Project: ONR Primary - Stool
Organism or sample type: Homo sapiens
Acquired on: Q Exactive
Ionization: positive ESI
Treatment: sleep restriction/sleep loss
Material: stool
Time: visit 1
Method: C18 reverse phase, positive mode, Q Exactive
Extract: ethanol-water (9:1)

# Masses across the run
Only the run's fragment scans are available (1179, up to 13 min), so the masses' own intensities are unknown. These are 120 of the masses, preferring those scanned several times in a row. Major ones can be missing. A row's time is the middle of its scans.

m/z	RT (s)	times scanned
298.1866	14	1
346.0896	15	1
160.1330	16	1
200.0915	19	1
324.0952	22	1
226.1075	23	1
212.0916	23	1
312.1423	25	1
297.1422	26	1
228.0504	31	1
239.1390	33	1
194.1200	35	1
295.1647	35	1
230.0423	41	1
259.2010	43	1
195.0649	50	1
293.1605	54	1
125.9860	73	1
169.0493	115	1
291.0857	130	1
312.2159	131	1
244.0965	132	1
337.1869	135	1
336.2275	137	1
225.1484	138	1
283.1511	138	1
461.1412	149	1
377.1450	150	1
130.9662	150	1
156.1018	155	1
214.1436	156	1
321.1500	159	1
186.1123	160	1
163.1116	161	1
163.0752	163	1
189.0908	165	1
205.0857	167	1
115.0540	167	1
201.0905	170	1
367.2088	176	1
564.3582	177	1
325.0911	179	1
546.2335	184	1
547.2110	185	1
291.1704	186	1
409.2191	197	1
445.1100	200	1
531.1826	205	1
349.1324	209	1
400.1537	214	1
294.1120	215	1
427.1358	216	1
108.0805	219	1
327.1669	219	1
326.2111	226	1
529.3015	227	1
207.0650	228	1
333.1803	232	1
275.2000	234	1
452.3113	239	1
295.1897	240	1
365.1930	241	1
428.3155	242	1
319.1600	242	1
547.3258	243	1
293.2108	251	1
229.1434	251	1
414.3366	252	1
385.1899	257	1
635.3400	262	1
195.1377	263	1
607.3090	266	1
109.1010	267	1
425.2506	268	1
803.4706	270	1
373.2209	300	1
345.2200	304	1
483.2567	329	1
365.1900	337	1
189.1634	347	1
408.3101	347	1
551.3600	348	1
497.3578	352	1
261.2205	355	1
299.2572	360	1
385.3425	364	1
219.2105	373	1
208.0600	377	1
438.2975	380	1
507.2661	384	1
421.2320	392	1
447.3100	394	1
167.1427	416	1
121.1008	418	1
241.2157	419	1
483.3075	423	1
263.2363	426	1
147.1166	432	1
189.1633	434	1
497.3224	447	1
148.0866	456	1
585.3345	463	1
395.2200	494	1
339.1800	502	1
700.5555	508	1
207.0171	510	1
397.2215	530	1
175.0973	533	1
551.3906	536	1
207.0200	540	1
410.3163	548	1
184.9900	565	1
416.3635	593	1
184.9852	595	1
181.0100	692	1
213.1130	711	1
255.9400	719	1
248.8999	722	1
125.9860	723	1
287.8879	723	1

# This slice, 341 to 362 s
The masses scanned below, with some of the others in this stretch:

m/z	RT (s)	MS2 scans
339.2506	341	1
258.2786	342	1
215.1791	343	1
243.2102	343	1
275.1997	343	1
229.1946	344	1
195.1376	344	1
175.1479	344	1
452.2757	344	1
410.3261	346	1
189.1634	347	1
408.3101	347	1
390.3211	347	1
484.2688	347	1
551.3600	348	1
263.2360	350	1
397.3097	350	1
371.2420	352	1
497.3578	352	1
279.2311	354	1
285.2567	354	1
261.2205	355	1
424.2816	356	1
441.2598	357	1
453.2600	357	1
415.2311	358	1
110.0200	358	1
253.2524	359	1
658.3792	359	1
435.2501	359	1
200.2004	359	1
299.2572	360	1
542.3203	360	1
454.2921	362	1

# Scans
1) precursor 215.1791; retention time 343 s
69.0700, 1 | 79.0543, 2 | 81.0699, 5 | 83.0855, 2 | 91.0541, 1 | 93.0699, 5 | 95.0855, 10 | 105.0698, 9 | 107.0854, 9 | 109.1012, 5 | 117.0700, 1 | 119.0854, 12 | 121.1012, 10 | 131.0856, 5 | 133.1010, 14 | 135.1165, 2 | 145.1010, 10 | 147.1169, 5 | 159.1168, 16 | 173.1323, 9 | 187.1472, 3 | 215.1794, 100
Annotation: Ion formula C16H23+; adduct and structure open. Confidence 1.00.
Annotated peaks: 69.0700 = C5H9+; 79.0543 = C6H7+; 81.0699 = C6H9+; 83.0855 = C6H11+; 91.0541 = C7H7+; 93.0699 = C7H9+; 95.0855 = C7H11+; 105.0698 = C8H9+; 107.0854 = C8H11+; 109.1012 = C8H13+; 117.0700 = C9H9+ (C7H14 lost); 119.0854 = C9H11+ (C7H12 lost); 121.1012 = C9H13+ (C7H10 lost); 131.0856 = C10H11+ (C6H12 lost); 133.1010 = C10H13+ (C6H10 lost); 135.1165 = C10H15+ (C6H8 lost); 145.1010 = C11H13+ (C5H10 lost); 147.1169 = C11H15+ (C5H8 lost); 159.1168 = C12H15+ (C4H8 lost); 173.1323 = C13H17+ (C3H6 lost); 187.1472 = C14H19+ (C2H4 lost); 215.1794 = C16H23+ (precursor)

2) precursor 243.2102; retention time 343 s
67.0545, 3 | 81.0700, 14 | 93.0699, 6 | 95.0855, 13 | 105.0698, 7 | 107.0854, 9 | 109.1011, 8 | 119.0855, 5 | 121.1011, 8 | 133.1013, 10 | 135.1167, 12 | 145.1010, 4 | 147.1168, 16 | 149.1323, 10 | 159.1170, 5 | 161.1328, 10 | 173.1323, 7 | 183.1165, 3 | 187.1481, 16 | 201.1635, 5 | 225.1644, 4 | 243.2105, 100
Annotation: Ion formula C18H27+; adduct and structure open. Confidence 1.00.
Annotated peaks: 67.0545 = C5H7+; 81.0700 = C6H9+; 93.0699 = C7H9+; 95.0855 = C7H11+; 105.0698 = C8H9+; 107.0854 = C8H11+; 109.1011 = C8H13+; 119.0855 = C9H11+; 121.1011 = C9H13+; 133.1013 = C10H13+; 135.1167 = C10H15+; 145.1010 = C11H13+ (C7H14 lost); 147.1168 = C11H15+ (C7H12 lost); 149.1323 = C11H17+ (C7H10 lost); 159.1170 = C12H15+ (C6H12 lost); 161.1328 = C12H17+ (C6H10 lost); 173.1323 = C13H17+ (C5H10 lost); 187.1481 = C14H19+ (C4H8 lost); 201.1635 = C15H21+ (C3H6 lost); 243.2105 = C18H27+ (precursor)

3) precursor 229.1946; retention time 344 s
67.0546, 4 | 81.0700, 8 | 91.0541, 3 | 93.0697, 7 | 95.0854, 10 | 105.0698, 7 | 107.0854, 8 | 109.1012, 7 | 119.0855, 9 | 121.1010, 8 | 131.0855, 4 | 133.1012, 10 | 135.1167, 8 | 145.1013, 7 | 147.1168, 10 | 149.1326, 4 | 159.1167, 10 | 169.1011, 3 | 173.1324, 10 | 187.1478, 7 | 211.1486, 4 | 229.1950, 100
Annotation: Ion formula C17H25+; adduct and structure open. Confidence 0.99.
Annotated peaks: 67.0546 = C5H7+; 81.0700 = C6H9+; 91.0541 = C7H7+; 93.0697 = C7H9+; 95.0854 = C7H11+; 105.0698 = C8H9+; 107.0854 = C8H11+; 109.1012 = C8H13+; 119.0855 = C9H11+; 121.1010 = C9H13+; 131.0855 = C10H11+ (C7H14 lost); 133.1012 = C10H13+ (C7H12 lost); 135.1167 = C10H15+ (C7H10 lost); 145.1013 = C11H13+ (C6H12 lost); 147.1168 = C11H15+ (C6H10 lost); 149.1326 = C11H17+ (C6H8 lost); 159.1167 = C12H15+ (C5H10 lost); 173.1324 = C13H17+ (C4H8 lost); 187.1478 = C14H19+ (C3H6 lost); 229.1950 = C17H25+ (precursor)

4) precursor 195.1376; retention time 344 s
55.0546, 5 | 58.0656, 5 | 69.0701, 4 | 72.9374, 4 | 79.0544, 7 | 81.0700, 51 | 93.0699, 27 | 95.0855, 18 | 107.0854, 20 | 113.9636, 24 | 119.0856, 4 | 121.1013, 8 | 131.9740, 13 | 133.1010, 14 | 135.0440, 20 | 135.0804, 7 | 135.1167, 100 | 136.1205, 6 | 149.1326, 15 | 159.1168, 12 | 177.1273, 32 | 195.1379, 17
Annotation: Ion formula C12H19O2+; adduct and structure open. Confidence 1.00. Class: Lactones.
Annotated peaks: 55.0546 = C4H7+; 69.0701 = C5H9+; 79.0544 = C6H7+; 81.0700 = C6H9+; 93.0699 = C7H9+; 95.0855 = C7H11+; 107.0854 = C8H11+ (C4H8O2 lost); 121.1013 = C9H13+ (C3H6O2 lost); 133.1010 = C10H13+ (C2H6O2 lost); 135.0804 = C9H11O+ (C3H8O lost); 135.1167 = C10H15+ (C2H4O2 lost); 149.1326 = C11H17+ (CH2O2 lost); 159.1168 = C12H15+ (2 H2O lost); 177.1273 = C12H17O+ (H2O lost); 195.1379 = C12H19O2+ (precursor)

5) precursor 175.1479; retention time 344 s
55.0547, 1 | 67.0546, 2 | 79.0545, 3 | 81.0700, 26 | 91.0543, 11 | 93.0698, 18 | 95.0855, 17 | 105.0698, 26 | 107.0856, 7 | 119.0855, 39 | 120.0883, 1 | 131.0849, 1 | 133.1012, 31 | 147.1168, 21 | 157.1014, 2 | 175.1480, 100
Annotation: Ion formula C13H19+; adduct and structure open. Confidence 1.00.
Annotated peaks: 67.0546 = C5H7+; 79.0545 = C6H7+ (C7H12 lost); 81.0700 = C6H9+ (C7H10 lost); 91.0543 = C7H7+ (C6H12 lost); 93.0698 = C7H9+ (C6H10 lost); 95.0855 = C7H11+ (C6H8 lost); 105.0698 = C8H9+ (C5H10 lost); 107.0856 = C8H11+ (C5H8 lost); 119.0855 = C9H11+ (C4H8 lost); 133.1012 = C10H13+ (C3H6 lost); 147.1168 = C11H15+ (C2H4 lost); 175.1480 = C13H19+ (precursor)

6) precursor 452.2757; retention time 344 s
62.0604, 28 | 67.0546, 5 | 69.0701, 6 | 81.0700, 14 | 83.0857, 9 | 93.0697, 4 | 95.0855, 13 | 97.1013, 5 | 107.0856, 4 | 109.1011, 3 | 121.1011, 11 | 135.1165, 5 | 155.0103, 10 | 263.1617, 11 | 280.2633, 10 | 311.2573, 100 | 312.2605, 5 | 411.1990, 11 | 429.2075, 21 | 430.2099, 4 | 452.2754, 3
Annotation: [M+H]+ of LPE 16:1, C21H42NO7P (rule-based lipid annotation).
Annotated peaks: 62.0604 = C2H8NO+; 67.0546 = C5H7+; 69.0701 = C5H9+; 81.0700 = C6H9+; 83.0857 = C6H11+; 95.0855 = C7H11+; 97.1013 = C7H13+; 121.1011 = C9H13+; 135.1165 = C10H15+; 155.0103 = C3H8O5P+; 280.2633 = C18H34NO+; 311.2573 = C19H35O3+; 452.2754 = C21H43NO7P+ (precursor)

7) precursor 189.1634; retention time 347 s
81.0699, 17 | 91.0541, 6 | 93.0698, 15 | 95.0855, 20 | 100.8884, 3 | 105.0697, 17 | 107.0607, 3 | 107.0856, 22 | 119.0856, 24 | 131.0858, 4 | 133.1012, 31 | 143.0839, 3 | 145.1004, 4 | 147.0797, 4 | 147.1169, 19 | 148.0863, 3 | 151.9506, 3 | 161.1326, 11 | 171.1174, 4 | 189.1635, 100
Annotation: Ion formula C14H21+; adduct and structure open. Confidence 1.00.
Annotated peaks: 81.0699 = C6H9+; 91.0541 = C7H7+ (C7H14 lost); 93.0698 = C7H9+ (C7H12 lost); 95.0855 = C7H11+ (C7H10 lost); 105.0697 = C8H9+ (C6H12 lost); 107.0856 = C8H11+ (C6H10 lost); 119.0856 = C9H11+ (C5H10 lost); 131.0858 = C10H11+ (C4H10 lost); 133.1012 = C10H13+ (C4H8 lost); 145.1004 = C11H13+ (C3H8 lost); 147.1169 = C11H15+ (C3H6 lost); 161.1326 = C12H17+ (C2H4 lost); 189.1635 = C14H21+ (precursor)

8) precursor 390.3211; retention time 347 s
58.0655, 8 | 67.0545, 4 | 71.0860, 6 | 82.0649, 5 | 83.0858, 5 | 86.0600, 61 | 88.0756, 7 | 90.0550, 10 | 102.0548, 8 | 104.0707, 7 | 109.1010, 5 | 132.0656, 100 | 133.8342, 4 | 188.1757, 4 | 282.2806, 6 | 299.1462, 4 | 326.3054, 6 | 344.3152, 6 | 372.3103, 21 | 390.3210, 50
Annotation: Likely formula C21H43NO5 ([M+H]+, ion C21H44NO5+). Confidence 0.96.
Chance of each structure for C21H43NO5 [M+H]+: CCCCCCCCCCCCCCC(O)C(O)C(CO)NC(C)C(=O)O (in silico): 18%; something else: 82%
Annotated peaks: 58.0655 = C3H8N+; 71.0860 = C5H11+; 82.0649 = C5H8N+; 83.0858 = C6H11+; 86.0600 = C4H8NO+; 88.0756 = C4H10NO+; 90.0550 = C3H8NO2+; 102.0548 = C4H8NO2+; 104.0707 = C4H10NO2+; 109.1010 = C8H13+; 132.0656 = C5H10NO3+; 326.3054 = C20H40NO2+ (CH2O2 + H2O lost); 344.3152 = C20H42NO3+ (CH2O2 lost); 372.3103 = C21H42NO4+ (H2O lost); 390.3210 = C21H44NO5+ (precursor)

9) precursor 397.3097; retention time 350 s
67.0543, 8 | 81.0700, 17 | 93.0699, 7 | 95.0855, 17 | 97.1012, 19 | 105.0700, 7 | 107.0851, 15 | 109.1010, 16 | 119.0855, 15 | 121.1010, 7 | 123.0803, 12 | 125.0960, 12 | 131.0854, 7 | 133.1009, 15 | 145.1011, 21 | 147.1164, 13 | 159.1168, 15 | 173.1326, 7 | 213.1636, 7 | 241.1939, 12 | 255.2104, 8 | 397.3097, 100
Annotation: Ion formula C27H41O2+; adduct and structure open. Confidence 1.00. Class: Steroids and steroid derivatives.
Chance of each structure: 3beta,7alpha-Dihydroxy-5-cholestenoate, CC(CCCC(C)C1CCC2C3C(O)C=C4CC(O)CCC4(C)C3CCC12C)C(=O)O as [M+H-2H2O]+: 22%; CC(CCCC(C)C1CCC2C3C=CC4=CC(O)CCC4(C)C3CCC12C)C(=O)O as [M+H-H2O]+: 4%; 3beta,4beta-dihydroxycholest-5-en-26-oate, CC(CCCC(C)C1CCC2C3CC=C4C(O)C(O)CCC4(C)C3CCC12C)C(=O)O as [M+H-2H2O]+: 4%; something else: 70%
Annotated peaks: 67.0543 = C5H7+; 81.0700 = C6H9+; 93.0699 = C7H9+; 95.0855 = C7H11+; 97.1012 = C7H13+; 105.0700 = C8H9+; 107.0851 = C8H11+; 109.1010 = C8H13+; 119.0855 = C9H11+; 121.1010 = C9H13+; 123.0803 = C8H11O+; 125.0960 = C8H13O+; 131.0854 = C10H11+; 133.1009 = C10H13+; 145.1011 = C11H13+; 147.1164 = C11H15+; 159.1168 = C12H15+; 173.1326 = C13H17+; 213.1636 = C16H21+; 255.2104 = C19H27+; 397.3097 = C27H41O2+ (precursor)

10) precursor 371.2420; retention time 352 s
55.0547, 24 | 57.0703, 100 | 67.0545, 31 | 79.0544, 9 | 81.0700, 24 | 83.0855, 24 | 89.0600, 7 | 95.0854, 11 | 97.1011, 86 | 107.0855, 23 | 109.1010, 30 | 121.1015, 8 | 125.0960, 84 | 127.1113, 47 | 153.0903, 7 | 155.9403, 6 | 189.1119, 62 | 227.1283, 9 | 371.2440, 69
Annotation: Ion formula probably C20H35O6+. Confidence 0.88.
Annotated peaks: 55.0547 = C4H7+; 57.0703 = C4H9+; 67.0545 = C5H7+; 79.0544 = C6H7+; 81.0700 = C6H9+; 83.0855 = C6H11+; 89.0600 = C4H9O2+; 95.0854 = C7H11+; 97.1011 = C7H13+; 107.0855 = C8H11+; 109.1010 = C8H13+; 121.1015 = C9H13+; 125.0960 = C8H13O+; 127.1113 = C8H15O+; 153.0903 = C9H13O2+; 189.1119 = C9H17O4+; 227.1283 = C12H19O4+; 371.2440 = C20H35O6+ (precursor)

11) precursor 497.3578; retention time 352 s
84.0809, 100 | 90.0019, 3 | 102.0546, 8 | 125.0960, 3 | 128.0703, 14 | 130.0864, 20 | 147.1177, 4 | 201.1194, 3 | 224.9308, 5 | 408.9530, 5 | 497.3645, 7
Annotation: Ion formula C27H49N2O6+; adduct and structure open. Confidence 0.98.
Annotated peaks: 84.0809 = C5H10N+; 102.0546 = C4H8NO2+; 128.0703 = C6H10NO2+; 130.0864 = C6H12NO2+; 147.1177 = C11H15+

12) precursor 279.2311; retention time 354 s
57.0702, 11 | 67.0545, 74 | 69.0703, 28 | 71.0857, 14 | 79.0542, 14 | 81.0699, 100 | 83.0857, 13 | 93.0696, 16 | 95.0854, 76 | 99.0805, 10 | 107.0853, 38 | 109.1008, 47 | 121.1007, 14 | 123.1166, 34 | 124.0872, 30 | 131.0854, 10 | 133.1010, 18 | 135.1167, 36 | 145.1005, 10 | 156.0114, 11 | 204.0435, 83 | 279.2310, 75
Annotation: Ion formula C18H31O2+; adduct and structure open. Confidence 1.00.
Annotated peaks: 57.0702 = C4H9+; 67.0545 = C5H7+; 69.0703 = C5H9+; 71.0857 = C5H11+; 79.0542 = C6H7+; 81.0699 = C6H9+; 83.0857 = C6H11+; 93.0696 = C7H9+; 95.0854 = C7H11+; 99.0805 = C6H11O+; 107.0853 = C8H11+; 109.1008 = C8H13+; 121.1007 = C9H13+; 123.1166 = C9H15+; 131.0854 = C10H11+; 133.1010 = C10H13+; 135.1167 = C10H15+; 145.1005 = C11H13+; 279.2310 = C18H31O2+ (precursor)

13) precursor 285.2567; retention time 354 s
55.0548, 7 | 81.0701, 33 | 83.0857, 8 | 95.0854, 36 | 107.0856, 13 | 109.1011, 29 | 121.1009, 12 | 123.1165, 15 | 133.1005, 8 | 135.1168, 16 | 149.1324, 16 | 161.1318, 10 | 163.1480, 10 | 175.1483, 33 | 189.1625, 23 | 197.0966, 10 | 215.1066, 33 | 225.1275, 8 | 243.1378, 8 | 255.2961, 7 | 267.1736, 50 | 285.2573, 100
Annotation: Ion formula C21H33+; adduct and structure open. Confidence 1.00. Class: Steroids and steroid derivatives.
Chance of each structure: pregnanediol, CC(O)C1CCC2C3CCC4CC(O)CCC4(C)C3CCC12C as [M+H-2H2O]+: 44%; 5alpha-pregnene-3beta-ol, C=CC1CCC2C3CCC4CC(O)CCC4(C)C3CCC12C as [M+H-H2O]+: 4%; something else: 52%
Annotated peaks: 55.0548 = C4H7+; 81.0701 = C6H9+; 83.0857 = C6H11+; 95.0854 = C7H11+; 107.0856 = C8H11+; 109.1011 = C8H13+; 121.1009 = C9H13+; 123.1165 = C9H15+; 133.1005 = C10H13+; 135.1168 = C10H15+; 149.1324 = C11H17+; 161.1318 = C12H17+; 163.1480 = C12H19+; 175.1483 = C13H19+; 285.2573 = C21H33+ (precursor)

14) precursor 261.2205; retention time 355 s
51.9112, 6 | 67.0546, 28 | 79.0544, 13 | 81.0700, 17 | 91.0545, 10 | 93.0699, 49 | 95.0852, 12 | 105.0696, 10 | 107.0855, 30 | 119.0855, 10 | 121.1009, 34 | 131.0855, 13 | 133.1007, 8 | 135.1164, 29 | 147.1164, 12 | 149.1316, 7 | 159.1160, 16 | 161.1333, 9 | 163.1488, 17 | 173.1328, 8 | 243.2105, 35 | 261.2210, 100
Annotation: Ion formula C18H29O+; adduct and structure open. Confidence 1.00.
Annotated peaks: 67.0546 = C5H7+; 79.0544 = C6H7+; 81.0700 = C6H9+; 91.0545 = C7H7+; 93.0699 = C7H9+; 95.0852 = C7H11+; 105.0696 = C8H9+; 107.0855 = C8H11+; 119.0855 = C9H11+; 121.1009 = C9H13+; 131.0855 = C10H11+; 133.1007 = C10H13+; 135.1164 = C10H15+; 147.1164 = C11H15+; 149.1316 = C11H17+; 159.1160 = C12H15+; 161.1333 = C12H17+; 163.1488 = C12H19+ (C6H10O lost); 173.1328 = C13H17+ (C5H12O lost); 243.2105 = C18H27+ (H2O lost); 261.2210 = C18H29O+ (precursor)

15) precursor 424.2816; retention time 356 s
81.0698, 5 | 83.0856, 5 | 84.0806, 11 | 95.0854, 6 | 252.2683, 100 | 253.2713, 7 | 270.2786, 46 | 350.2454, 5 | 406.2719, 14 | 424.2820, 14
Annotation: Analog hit: LPE O-16:1 | [M+H]+ | delta -14.0157 | -CH2. 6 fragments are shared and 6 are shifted. That gives C20H42NO6P ([M+H]+). Suggests one CH2 fewer (demethylated form or lower homolog). The link is tentative.
Annotated peaks: 81.0698 = C6H9+; 83.0856 = C6H11+; 84.0806 = C5H10N+; 95.0854 = C7H11+; 252.2683 = C17H34N+; 270.2786 = C17H36NO+; 350.2454 = C17H37NO4P+ (C3H6O2 lost); 406.2719 = C20H41NO5P+ (H2O lost); 424.2820 = C20H43NO6P+ (precursor)

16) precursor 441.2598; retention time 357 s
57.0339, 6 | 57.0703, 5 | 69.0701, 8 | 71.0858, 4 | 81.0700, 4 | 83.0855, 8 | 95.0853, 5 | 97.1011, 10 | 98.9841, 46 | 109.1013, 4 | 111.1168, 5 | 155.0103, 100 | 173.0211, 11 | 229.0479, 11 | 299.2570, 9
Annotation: A weak lead: LPG O-14:1, C20H41O8P, [M+H]+. Confidence 0.64.
Annotated peaks: 57.0339 = C3H5O+; 57.0703 = C4H9+; 69.0701 = C5H9+; 83.0855 = C6H11+; 95.0853 = C7H11+; 97.1011 = C7H13+; 98.9841 = H4O4P+; 111.1168 = C8H15+; 155.0103 = C3H8O5P+; 173.0211 = C3H10O6P+; 229.0479 = C6H14O7P+; 299.2570 = C18H35O3+

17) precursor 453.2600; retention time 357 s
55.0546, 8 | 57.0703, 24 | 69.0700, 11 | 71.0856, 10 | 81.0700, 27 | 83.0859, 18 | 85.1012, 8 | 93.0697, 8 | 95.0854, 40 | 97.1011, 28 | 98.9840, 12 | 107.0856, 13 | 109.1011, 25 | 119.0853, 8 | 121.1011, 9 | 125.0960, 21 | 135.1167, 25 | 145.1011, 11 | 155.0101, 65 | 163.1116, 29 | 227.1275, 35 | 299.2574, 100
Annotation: Ion formula probably C21H42O8P+. Confidence 0.70. Class: Glycerophospholipids.
Annotated peaks: 55.0546 = C4H7+; 57.0703 = C4H9+; 69.0700 = C5H9+; 71.0856 = C5H11+; 81.0700 = C6H9+; 83.0859 = C6H11+; 85.1012 = C6H13+; 93.0697 = C7H9+; 95.0854 = C7H11+; 97.1011 = C7H13+; 98.9840 = H4O4P+; 107.0856 = C8H11+; 109.1011 = C8H13+; 119.0853 = C9H11+; 121.1011 = C9H13+; 125.0960 = C8H13O+; 135.1167 = C10H15+; 145.1011 = C11H13+; 155.0101 = C3H8O5P+; 163.1116 = C11H15O+; 227.1275 = C12H19O4+; 299.2574 = C18H35O3+

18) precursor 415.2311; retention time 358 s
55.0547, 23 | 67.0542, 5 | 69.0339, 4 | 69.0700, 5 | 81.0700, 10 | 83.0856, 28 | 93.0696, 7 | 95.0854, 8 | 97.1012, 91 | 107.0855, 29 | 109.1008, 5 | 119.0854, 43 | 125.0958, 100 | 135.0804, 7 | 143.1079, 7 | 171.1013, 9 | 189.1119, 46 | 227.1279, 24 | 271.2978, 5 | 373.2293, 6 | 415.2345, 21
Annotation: Ion formula C21H35O8+; adduct and structure open. Confidence 0.94.
Annotated peaks: 55.0547 = C4H7+; 67.0542 = C5H7+; 69.0339 = C4H5O+; 69.0700 = C5H9+; 81.0700 = C6H9+; 83.0856 = C6H11+; 93.0696 = C7H9+; 95.0854 = C7H11+; 97.1012 = C7H13+; 107.0855 = C8H11+; 109.1008 = C8H13+; 119.0854 = C9H11+; 125.0958 = C8H13O+; 135.0804 = C9H11O+; 171.1013 = C9H15O3+; 189.1119 = C9H17O4+; 227.1279 = C12H19O4+; 415.2345 = C21H35O8+ (precursor)

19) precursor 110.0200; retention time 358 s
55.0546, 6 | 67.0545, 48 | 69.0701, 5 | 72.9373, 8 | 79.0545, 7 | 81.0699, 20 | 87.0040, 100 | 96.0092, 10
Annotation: No confident formula. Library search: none.

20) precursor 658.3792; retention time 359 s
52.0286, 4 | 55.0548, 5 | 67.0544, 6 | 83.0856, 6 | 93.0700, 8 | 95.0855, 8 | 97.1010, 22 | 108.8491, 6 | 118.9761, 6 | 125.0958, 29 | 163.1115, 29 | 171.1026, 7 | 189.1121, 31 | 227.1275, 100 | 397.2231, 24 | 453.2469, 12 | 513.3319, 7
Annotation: Likely formula C33H52O12 ([M+NH4]+, ion C33H56NO12+). Confidence 0.76.
Annotated peaks: 55.0548 = C4H7+; 67.0544 = C5H7+; 83.0856 = C6H11+; 93.0700 = C7H9+; 95.0855 = C7H11+; 97.1010 = C7H13+; 125.0958 = C8H13O+; 163.1115 = C11H15O+; 189.1121 = C9H17O4+; 227.1275 = C12H19O4+; 397.2231 = C21H33O7+; 453.2469 = C24H37O8+

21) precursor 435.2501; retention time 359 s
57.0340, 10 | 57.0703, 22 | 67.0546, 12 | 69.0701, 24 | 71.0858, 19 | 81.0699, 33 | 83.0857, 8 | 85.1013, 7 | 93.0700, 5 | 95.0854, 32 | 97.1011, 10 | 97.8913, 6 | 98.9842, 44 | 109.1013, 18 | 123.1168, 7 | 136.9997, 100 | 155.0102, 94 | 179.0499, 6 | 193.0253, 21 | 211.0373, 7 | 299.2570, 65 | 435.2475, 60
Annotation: Ranked ion formulas (unconfirmed): C21H40O7P+, score 0.78. If right, neutral C21H39O7P, [M+H]+. Assuming C21H40O7P+: peaks explained: 299.2570 C18H35O3+, 211.0373 C6H12O6P+, 193.0253 C6H10O5P+, 179.0499 C13H7O+, 155.0102 C3H8O5P+, 136.9997 C3H6O4P+, 123.1168 C9H15+, 109.1013 C8H13+, 98.9842 H4O4P+, 97.1011 C7H13+, 95.0854 C7H11+, 93.0700 C7H9+, 85.1013 C6H13+, 83.0857 C6H11+, 81.0699 C6H9+, 71.0858 C5H11+, 69.0701 C5H9+, 67.0546 C5H7+, 57.0703 C4H9+, 57.0340 C3H5O+. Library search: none.

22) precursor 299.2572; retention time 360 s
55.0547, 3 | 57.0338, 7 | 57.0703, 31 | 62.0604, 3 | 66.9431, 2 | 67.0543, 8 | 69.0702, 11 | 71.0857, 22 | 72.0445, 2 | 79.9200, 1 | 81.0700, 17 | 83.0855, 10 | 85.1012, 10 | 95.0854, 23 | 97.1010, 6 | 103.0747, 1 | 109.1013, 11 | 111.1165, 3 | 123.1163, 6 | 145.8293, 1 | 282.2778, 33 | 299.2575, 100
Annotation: Ion formula C18H35O3+; adduct and structure open. Confidence 0.99.
Annotated peaks: 55.0547 = C4H7+; 57.0338 = C3H5O+; 57.0703 = C4H9+; 67.0543 = C5H7+; 69.0702 = C5H9+; 71.0857 = C5H11+; 81.0700 = C6H9+; 83.0855 = C6H11+; 85.1012 = C6H13+; 95.0854 = C7H11+; 97.1010 = C7H13+; 103.0747 = C5H11O2+; 109.1013 = C8H13+; 111.1165 = C8H15+; 123.1163 = C9H15+; 299.2575 = C18H35O3+ (precursor)

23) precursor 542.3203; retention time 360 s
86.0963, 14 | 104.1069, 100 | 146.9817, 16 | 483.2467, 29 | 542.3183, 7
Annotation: Likely formula C26H50NO7P ([M+Na]+, ion C26H50NNaO7P+). Confidence 0.98.
Annotated peaks: 86.0963 = C5H12N+; 104.1069 = C5H14NO+; 146.9817 = C2H5NaO4P+; 483.2467 = C23H41NaO7P+ (C3H9N lost); 542.3183 = C26H50NNaO7P+ (precursor)

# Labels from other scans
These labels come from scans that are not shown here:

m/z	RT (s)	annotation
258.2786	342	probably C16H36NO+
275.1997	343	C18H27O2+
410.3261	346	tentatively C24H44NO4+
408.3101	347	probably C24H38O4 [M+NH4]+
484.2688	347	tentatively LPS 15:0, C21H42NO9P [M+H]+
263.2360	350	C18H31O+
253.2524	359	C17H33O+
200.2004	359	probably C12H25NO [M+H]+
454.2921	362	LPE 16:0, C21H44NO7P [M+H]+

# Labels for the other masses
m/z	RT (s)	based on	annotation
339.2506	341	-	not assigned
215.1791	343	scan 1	C16H23+
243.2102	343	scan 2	C18H27+
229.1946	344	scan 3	C17H25+
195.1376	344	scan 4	C12H19O2+
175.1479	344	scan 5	C13H19+
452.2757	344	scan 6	LPE 16:1, C21H42NO7P [M+H]+
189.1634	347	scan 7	C14H21+
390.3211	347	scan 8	probably C21H43NO5 [M+H]+
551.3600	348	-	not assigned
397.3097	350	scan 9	C27H41O2+
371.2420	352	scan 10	tentatively C20H35O6+
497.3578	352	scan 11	C27H49N2O6+
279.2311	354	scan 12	C18H31O2+
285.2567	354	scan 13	C21H33+
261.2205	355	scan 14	C18H29O+
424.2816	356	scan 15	probably C20H42NO6P [M+H]+
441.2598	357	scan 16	tentatively LPG O-14:1, C20H41O8P [M+H]+
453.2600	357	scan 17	tentatively C21H42O8P+
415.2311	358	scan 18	C21H35O8+
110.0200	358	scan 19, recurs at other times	not assigned (perhaps background, or a peak's tail)
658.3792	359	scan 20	probably C33H52O12 [M+NH4]+
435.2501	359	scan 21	not assigned
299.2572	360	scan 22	C18H35O3+
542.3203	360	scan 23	probably C26H50NO7P [M+Na]+